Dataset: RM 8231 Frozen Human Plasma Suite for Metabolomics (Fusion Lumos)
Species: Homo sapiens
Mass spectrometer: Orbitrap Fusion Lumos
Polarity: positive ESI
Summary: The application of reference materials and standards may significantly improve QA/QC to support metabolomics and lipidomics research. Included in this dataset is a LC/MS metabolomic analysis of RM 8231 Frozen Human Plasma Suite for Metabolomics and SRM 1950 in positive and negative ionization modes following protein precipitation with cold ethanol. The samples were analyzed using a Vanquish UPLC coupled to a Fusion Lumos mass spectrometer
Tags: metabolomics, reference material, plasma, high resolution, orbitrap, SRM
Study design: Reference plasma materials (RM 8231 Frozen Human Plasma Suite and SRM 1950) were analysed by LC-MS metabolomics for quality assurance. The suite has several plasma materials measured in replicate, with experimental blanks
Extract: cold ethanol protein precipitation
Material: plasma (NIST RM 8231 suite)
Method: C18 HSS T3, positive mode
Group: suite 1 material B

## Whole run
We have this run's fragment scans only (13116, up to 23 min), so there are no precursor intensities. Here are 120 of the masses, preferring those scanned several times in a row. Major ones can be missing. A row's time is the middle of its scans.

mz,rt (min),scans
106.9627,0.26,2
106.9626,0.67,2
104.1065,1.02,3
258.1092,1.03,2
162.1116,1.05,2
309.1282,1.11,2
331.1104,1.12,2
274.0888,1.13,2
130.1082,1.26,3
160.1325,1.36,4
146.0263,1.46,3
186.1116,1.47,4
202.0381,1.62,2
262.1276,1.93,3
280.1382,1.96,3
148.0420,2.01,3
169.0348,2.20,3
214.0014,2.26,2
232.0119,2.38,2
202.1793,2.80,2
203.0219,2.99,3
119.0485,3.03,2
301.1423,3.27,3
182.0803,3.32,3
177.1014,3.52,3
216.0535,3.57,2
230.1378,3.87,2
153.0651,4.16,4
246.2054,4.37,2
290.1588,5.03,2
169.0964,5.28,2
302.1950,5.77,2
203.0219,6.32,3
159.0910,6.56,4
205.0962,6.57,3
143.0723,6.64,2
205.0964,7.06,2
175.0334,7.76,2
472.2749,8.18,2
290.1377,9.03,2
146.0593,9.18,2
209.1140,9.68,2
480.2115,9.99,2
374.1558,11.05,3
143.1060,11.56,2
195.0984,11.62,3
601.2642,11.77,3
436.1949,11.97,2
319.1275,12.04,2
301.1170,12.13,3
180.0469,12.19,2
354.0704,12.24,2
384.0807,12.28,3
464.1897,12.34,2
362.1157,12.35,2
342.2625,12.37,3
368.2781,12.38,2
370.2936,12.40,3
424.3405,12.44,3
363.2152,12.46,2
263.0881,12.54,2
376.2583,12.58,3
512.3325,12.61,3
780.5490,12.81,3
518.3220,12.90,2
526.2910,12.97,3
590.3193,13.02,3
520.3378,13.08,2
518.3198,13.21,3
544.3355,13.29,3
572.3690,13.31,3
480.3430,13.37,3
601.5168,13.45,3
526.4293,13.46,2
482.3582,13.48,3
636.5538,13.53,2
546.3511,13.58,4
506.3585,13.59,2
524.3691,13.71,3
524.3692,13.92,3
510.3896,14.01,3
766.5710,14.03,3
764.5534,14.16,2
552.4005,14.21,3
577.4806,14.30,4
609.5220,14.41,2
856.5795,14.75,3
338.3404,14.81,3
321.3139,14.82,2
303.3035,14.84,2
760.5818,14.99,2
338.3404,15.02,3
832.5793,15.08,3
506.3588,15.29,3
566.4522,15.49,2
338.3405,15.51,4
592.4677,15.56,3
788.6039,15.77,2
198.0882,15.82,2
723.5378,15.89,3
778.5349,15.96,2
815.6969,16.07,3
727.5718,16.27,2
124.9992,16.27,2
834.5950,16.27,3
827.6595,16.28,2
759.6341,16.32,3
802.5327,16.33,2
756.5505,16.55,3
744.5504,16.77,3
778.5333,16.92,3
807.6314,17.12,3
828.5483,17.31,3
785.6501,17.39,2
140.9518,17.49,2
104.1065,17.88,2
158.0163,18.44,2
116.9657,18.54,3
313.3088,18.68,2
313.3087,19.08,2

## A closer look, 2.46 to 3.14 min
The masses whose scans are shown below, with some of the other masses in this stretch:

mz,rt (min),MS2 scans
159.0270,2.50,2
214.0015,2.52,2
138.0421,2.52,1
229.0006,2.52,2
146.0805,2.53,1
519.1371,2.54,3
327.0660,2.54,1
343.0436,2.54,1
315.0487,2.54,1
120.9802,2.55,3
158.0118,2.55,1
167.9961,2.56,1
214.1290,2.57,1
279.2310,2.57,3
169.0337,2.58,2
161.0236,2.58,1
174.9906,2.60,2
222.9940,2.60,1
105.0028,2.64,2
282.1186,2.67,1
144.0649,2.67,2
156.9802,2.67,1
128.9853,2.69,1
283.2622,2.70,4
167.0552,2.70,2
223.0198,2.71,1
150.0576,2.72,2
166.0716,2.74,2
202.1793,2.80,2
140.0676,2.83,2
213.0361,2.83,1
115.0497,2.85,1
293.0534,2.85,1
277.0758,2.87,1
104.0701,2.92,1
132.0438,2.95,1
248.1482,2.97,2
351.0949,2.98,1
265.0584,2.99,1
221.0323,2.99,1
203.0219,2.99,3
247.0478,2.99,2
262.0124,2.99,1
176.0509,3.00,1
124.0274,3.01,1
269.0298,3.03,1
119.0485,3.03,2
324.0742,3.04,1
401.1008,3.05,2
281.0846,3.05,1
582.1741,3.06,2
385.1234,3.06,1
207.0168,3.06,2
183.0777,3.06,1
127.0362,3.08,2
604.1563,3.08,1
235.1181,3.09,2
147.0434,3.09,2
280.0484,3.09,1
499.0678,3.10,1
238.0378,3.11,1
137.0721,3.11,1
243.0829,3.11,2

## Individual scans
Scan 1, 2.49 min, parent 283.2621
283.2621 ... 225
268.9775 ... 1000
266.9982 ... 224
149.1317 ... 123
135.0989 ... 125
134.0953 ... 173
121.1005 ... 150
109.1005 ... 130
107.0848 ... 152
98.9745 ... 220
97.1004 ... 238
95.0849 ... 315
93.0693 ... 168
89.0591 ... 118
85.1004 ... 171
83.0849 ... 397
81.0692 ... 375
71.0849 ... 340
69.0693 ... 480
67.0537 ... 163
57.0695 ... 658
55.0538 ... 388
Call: Composition C18H35O2+; not identified further. Confidence 1.00.
Annotated peaks: 55.0538 C4H7+ | 57.0695 C4H9+ | 67.0537 C5H7+ | 69.0693 C5H9+ | 71.0849 C5H11+ | 81.0692 C6H9+ | 83.0849 C6H11+ | 85.1004 C6H13+ | 93.0693 C7H9+ | 95.0849 C7H11+ | 97.1004 C7H13+ | 107.0848 C8H11+ | 109.1005 C8H13+ | 121.1005 C9H13+ | 149.1317 C11H17+ | 283.2621 C18H35O2+ precursor

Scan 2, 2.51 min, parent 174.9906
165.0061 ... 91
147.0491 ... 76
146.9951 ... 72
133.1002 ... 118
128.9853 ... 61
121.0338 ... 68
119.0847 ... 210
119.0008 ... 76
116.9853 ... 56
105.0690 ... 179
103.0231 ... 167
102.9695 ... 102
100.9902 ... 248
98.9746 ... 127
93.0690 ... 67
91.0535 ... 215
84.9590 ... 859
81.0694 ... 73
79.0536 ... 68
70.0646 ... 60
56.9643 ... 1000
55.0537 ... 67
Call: Reads as calcium adduct ion (CaC4H7O5+). A better scan would help confirm this. Confidence 0.91.

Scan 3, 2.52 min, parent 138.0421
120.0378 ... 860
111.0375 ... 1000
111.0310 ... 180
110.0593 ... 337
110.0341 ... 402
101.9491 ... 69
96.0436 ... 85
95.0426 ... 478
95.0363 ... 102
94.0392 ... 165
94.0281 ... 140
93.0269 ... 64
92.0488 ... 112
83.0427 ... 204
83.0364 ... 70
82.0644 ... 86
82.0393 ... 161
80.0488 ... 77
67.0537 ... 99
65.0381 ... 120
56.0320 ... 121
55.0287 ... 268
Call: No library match. Formula: undetermined. Neutral losses: HCN to 111.0310, HNCO to 95.0363. Fragments with one fitting formula: 110.0341 C4H4N3O+, 94.0392 C4H4N3+, 94.0281 C5H4NO+, 92.0488 C6H6N+, 82.0393 C3H4N3+, 80.0488 C5H6N+, 65.0381 C5H5+, 55.0287 C2H3N2+.

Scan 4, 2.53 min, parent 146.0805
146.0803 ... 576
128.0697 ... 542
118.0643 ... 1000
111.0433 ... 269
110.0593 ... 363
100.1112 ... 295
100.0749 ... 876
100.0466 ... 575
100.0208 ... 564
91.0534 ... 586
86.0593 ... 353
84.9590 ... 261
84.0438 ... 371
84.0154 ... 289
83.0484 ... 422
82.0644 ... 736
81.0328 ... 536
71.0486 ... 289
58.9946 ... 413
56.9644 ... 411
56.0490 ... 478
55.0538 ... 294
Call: Tentative composition C6H12NO3+. Confidence 0.51.
Annotated peaks: 55.0538 C4H7+ (C2H5NO3 lost) | 56.0490 C3H6N+ (C3H6O3 lost) | 71.0486 C4H7O+ (C2H5NO2 lost) | 81.0328 C5H5O+ | 82.0644 C5H8N+ (CH2O2 + H2O lost) | 83.0484 C5H7O+ (CH5NO2 lost) | 84.0438 C4H6NO+ (C2H6O2 lost) | 86.0593 C4H8NO+ (C2H4O2 lost) | 100.0749 C5H10NO+ (CH2O2 lost) | 110.0593 C6H8NO+ (2 H2O lost) | 111.0433 C6H7O2+ (H2O + NH3 lost) | 128.0697 C6H10NO2+ (H2O lost) | 146.0803 C6H12NO3+ precursor

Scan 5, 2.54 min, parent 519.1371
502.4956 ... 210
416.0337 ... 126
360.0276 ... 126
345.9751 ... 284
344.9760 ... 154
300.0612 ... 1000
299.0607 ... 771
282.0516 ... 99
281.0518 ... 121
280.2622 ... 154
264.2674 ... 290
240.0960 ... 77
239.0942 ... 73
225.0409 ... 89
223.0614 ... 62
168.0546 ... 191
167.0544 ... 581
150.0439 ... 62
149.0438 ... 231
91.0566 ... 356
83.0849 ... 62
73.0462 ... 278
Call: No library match. Formula: undetermined. Fragments with one fitting formula: 168.0546 C10H6N3+, 149.0438 C5H9O5+, 83.0849 C6H11+.

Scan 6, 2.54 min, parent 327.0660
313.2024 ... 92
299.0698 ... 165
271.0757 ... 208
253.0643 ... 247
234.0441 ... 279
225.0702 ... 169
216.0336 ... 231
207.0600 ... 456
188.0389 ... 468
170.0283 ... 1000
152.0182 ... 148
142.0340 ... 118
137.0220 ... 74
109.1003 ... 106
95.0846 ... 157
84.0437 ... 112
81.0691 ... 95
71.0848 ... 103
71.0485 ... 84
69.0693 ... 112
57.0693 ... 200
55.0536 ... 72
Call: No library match. Ranked ion formulas (unconfirmed): C9H15N2O11+, score 0.69. The first would be C9H14N2O11 as [M+H]+. Assuming C9H15N2O11+: fragment formulas: 299.0698 C8H15N2O10+, 271.0757 C7H15N2O9+, 253.0643 C7H13N2O8+, 234.0441 C4H12NO10+, 225.0702 C6H13N2O7+, 216.0336 C4H10NO9+, 207.0600 C6H11N2O6+, 188.0389 C3H10NO8+, 170.0283 C3H8NO7+, 152.0182 C3H6NO6+, 142.0340 C2H8NO6+, 137.0220 C7H5O3+, 95.0846 C7H11+, 84.0437 C4H6NO+, 81.0691 C6H9+, 71.0848 C5H11+, 71.0485 C4H7O+, 69.0693 C5H9+, 57.0693 C4H9+, 55.0536 C4H7+. Neutral losses: CO to 299.0698, C2H2O3 to 253.0643.

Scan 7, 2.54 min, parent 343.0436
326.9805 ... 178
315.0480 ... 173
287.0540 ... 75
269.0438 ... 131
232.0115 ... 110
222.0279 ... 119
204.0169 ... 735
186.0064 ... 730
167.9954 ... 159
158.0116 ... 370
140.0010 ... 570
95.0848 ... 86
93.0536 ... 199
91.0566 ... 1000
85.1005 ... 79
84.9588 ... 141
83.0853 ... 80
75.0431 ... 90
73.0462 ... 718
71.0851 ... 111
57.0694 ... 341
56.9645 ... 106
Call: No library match. Formula: undetermined. Neutral losses: CO to 315.0480. Fragments with one fitting formula: 95.0848 C7H11+, 93.0536 C3H9O3+, 85.1005 C6H13+, 83.0853 C6H11+, 75.0431 C3H7O2+, 71.0851 C5H11+, 57.0694 C4H9+.

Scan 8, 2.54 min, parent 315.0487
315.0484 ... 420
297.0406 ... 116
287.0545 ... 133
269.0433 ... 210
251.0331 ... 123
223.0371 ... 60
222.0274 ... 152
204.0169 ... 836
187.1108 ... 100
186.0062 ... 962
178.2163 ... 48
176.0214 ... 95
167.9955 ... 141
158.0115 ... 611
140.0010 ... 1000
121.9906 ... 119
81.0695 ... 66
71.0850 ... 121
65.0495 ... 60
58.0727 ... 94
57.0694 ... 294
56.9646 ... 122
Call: Reads as calcium adduct ion (CaC10H15N2O7+). Confidence 0.65.

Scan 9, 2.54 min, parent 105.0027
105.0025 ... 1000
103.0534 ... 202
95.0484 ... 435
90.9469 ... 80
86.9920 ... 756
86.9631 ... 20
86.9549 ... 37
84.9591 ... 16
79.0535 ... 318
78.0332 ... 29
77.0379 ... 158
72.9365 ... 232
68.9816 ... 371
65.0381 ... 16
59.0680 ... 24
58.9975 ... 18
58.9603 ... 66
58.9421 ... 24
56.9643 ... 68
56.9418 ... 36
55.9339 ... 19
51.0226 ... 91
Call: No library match. Formula: undetermined. Neutral losses: H2O to 86.9920, 2 H2O to 68.9816.

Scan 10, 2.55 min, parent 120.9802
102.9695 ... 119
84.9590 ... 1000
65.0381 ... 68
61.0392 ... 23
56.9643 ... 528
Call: Reads as calcium adduct ion (CaCH5O4+). Confidence 0.56.

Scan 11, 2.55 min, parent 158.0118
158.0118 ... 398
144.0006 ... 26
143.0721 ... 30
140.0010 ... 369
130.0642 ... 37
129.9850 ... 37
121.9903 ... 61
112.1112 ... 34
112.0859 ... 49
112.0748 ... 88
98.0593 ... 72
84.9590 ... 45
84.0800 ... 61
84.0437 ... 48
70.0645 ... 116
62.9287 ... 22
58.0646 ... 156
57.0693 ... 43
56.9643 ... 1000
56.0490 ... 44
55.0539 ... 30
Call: Reads as calcium adduct ion (CaC4H8NO3+). Confidence 0.55.

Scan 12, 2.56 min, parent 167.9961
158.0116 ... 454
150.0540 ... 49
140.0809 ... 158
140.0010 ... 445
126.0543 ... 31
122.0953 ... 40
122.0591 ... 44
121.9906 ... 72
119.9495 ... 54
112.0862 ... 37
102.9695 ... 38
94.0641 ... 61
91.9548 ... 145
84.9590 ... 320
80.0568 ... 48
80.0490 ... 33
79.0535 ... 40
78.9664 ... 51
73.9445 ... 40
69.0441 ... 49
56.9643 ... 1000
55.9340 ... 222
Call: Reads as calcium adduct ion (CaC5H6NO3+). Confidence 0.65.

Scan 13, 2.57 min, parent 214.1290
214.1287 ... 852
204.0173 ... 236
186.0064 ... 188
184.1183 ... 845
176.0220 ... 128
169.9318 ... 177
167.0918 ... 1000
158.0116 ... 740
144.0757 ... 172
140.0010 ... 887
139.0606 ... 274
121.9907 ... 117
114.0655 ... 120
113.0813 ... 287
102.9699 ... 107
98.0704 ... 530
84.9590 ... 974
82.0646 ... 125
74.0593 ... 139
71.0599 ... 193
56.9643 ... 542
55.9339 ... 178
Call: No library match. Formula: undetermined. Neutral losses: CH2O to 184.1183. Fragments with one fitting formula: 167.0918 C7H11N4O+, 144.0757 C5H10N3O2+, 139.0606 C5H7N4O+, 114.0655 C4H8N3O+, 113.0813 C4H9N4+, 98.0704 C4H8N3+, 82.0646 C5H8N+, 71.0599 C3H7N2+.

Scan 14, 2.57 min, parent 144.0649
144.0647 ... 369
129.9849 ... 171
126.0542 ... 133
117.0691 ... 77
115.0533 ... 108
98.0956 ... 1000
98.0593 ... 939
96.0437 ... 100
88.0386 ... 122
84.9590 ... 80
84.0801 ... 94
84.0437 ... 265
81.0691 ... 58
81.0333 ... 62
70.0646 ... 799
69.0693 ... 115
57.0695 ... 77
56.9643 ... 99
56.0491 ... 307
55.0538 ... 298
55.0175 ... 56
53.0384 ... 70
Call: Composition C6H10NO3+; not identified further. Confidence 0.95.
Annotated peaks: 53.0384 C4H5+ (C2H5NO3 lost) | 55.0175 C3H3O+ (C3H7NO2 lost) | 55.0538 C4H7+ (C2H3NO3 lost) | 56.0491 C3H6N+ (C3H4O3 lost) | 57.0695 C4H9+ (C2HNO3 lost) | 69.0693 C5H9+ (CHNO3 lost) | 70.0646 C4H8N+ (C2H2O3 lost) | 81.0333 C5H5O+ (CH5NO2 lost) | 84.0437 C4H6NO+ (C2H4O2 lost) | 88.0386 C3H6NO2+ (C3H4O lost) | 96.0437 C5H6NO+ (CH4O2 lost) | 98.0593 C5H8NO+ (CH2O2 lost) | 126.0542 C6H8NO2+ (H2O lost) | 144.0647 C6H10NO3+ precursor

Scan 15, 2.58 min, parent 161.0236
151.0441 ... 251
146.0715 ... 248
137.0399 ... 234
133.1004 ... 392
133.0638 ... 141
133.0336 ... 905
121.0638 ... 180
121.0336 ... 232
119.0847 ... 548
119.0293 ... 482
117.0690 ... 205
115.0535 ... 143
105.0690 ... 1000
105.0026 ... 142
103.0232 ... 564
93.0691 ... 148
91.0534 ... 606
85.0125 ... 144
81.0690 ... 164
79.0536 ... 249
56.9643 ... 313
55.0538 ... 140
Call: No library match. Formula: undetermined.

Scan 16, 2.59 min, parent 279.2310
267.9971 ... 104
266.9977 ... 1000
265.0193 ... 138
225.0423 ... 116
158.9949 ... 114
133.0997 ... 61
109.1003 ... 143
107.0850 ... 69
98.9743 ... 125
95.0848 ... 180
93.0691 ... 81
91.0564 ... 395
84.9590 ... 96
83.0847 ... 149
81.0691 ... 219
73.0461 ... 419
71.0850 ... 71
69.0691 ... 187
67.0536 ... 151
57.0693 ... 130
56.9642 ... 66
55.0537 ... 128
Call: Composition C18H31O2+; not identified further. Much of the strong signal is not assigned to this ion.

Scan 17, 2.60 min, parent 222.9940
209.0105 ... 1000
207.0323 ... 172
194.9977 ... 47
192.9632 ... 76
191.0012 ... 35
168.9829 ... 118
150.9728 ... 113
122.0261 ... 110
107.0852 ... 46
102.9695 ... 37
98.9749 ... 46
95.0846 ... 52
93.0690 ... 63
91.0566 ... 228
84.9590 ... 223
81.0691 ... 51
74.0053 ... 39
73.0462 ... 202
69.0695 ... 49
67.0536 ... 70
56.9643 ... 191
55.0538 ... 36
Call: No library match. Formula: undetermined.

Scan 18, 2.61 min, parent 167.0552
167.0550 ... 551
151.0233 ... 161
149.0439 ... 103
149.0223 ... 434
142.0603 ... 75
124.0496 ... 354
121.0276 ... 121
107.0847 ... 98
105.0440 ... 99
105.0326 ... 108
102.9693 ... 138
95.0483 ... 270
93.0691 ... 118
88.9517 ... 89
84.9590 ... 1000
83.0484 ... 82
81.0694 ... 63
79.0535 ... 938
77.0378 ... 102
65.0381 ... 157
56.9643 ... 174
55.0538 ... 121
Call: Tentative composition C6H7N4O2+. This spectrum alone may not be enough to confirm it.

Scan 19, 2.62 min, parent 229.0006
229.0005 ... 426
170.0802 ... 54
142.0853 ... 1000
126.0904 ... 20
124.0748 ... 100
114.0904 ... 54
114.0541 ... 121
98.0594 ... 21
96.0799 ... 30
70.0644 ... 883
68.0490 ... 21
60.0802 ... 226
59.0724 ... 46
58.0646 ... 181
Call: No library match. Formula: undetermined.

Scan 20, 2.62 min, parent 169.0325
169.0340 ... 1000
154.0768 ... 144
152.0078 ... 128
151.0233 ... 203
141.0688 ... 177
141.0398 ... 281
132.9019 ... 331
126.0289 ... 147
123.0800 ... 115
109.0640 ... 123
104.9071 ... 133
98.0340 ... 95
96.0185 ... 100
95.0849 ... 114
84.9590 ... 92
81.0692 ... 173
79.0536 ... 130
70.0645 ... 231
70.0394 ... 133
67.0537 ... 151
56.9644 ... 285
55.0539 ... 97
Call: Likely formula C5H4N4O3 ([M+H]+, ion C5H5N4O3+).

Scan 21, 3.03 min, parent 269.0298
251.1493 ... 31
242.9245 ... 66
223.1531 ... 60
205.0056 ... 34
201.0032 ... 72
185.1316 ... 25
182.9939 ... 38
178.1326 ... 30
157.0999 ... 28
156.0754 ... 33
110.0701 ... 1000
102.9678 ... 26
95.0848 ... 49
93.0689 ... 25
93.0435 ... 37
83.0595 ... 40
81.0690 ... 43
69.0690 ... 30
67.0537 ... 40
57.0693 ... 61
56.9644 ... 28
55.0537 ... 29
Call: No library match. Formula: undetermined. Fragments with one fitting formula: 57.0693 C4H9+.

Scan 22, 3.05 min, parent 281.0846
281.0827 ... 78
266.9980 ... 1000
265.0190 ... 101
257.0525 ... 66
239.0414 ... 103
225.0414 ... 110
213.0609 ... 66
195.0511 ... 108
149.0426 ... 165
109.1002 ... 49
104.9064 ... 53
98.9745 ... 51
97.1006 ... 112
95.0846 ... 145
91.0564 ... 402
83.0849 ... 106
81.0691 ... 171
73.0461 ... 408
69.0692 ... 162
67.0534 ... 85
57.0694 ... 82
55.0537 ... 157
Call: Likely siloxane background ion. Confidence 0.95.

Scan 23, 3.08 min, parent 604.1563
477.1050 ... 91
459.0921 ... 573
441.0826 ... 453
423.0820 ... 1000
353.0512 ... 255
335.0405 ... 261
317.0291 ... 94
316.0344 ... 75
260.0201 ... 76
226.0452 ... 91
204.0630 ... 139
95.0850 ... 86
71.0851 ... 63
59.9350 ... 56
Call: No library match. Formula: undetermined. Fragments with one fitting formula: 95.0850 C7H11+, 71.0851 C5H11+.

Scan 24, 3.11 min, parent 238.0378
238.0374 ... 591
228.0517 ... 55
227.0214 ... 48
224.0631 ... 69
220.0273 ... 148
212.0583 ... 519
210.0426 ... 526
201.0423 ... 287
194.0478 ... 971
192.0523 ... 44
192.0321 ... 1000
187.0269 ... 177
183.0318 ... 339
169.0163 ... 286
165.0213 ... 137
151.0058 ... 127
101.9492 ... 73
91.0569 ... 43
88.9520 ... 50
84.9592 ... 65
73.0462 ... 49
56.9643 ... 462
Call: Reads as calcium adduct ion (CaC9H12NO4+). Confidence 0.78.

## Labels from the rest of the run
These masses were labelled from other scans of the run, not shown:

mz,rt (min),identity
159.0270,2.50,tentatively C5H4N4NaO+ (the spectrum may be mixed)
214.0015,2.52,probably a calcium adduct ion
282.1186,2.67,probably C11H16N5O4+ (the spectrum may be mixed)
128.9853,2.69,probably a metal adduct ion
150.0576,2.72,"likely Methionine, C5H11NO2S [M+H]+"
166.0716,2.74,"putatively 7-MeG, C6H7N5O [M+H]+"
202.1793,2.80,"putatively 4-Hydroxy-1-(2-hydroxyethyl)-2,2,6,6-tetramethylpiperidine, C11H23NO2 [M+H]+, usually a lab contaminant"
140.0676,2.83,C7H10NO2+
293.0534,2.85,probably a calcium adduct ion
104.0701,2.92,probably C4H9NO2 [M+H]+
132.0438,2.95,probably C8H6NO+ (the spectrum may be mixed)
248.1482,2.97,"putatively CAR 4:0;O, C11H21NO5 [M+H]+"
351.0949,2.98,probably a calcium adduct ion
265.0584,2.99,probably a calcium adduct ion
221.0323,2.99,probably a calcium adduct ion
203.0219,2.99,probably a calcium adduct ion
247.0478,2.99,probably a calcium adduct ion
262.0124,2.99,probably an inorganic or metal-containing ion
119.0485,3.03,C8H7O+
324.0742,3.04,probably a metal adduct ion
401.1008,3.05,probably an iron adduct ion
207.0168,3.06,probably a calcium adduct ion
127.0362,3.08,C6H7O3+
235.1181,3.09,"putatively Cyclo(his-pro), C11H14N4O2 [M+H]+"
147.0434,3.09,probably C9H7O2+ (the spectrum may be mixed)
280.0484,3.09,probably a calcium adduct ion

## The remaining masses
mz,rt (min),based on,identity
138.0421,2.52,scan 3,unlabelled
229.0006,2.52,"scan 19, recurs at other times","unlabelled (perhaps background, or a peak's tail)"
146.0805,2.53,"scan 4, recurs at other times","tentatively C6H12NO3+ (perhaps background, or a peak's tail)"
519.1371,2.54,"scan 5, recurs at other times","unlabelled (perhaps background, or a peak's tail)"
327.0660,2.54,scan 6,unlabelled
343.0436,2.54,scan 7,unlabelled
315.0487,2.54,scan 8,probably a calcium adduct ion
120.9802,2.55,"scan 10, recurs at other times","probably a calcium adduct ion (perhaps background, or a peak's tail)"
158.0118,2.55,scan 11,probably a calcium adduct ion
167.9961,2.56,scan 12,probably a calcium adduct ion
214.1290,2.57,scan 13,unlabelled
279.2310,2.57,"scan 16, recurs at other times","probably C18H31O2+ (the spectrum may be mixed) (perhaps background, or a peak's tail)"
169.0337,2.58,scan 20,probably C5H4N4O3 [M+H]+
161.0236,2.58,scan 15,unlabelled
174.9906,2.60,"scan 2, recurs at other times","probably a calcium adduct ion (perhaps background, or a peak's tail)"
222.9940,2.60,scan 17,unlabelled
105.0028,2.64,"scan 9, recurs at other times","unlabelled (perhaps background, or a peak's tail)"
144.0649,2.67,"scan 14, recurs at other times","C6H10NO3+ (perhaps background, or a peak's tail)"
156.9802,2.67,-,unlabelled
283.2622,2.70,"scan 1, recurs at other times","C18H35O2+ (perhaps background, or a peak's tail)"
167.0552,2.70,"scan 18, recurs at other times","tentatively C6H7N4O2+ (perhaps background, or a peak's tail)"
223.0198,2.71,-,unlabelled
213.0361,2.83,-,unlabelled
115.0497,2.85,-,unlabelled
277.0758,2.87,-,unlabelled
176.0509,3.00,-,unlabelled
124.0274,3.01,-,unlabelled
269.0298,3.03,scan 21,unlabelled
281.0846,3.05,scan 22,probably a siloxane background ion
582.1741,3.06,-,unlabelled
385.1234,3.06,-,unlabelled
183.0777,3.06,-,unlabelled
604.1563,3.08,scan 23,unlabelled
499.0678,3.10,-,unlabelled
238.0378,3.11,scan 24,probably a calcium adduct ion
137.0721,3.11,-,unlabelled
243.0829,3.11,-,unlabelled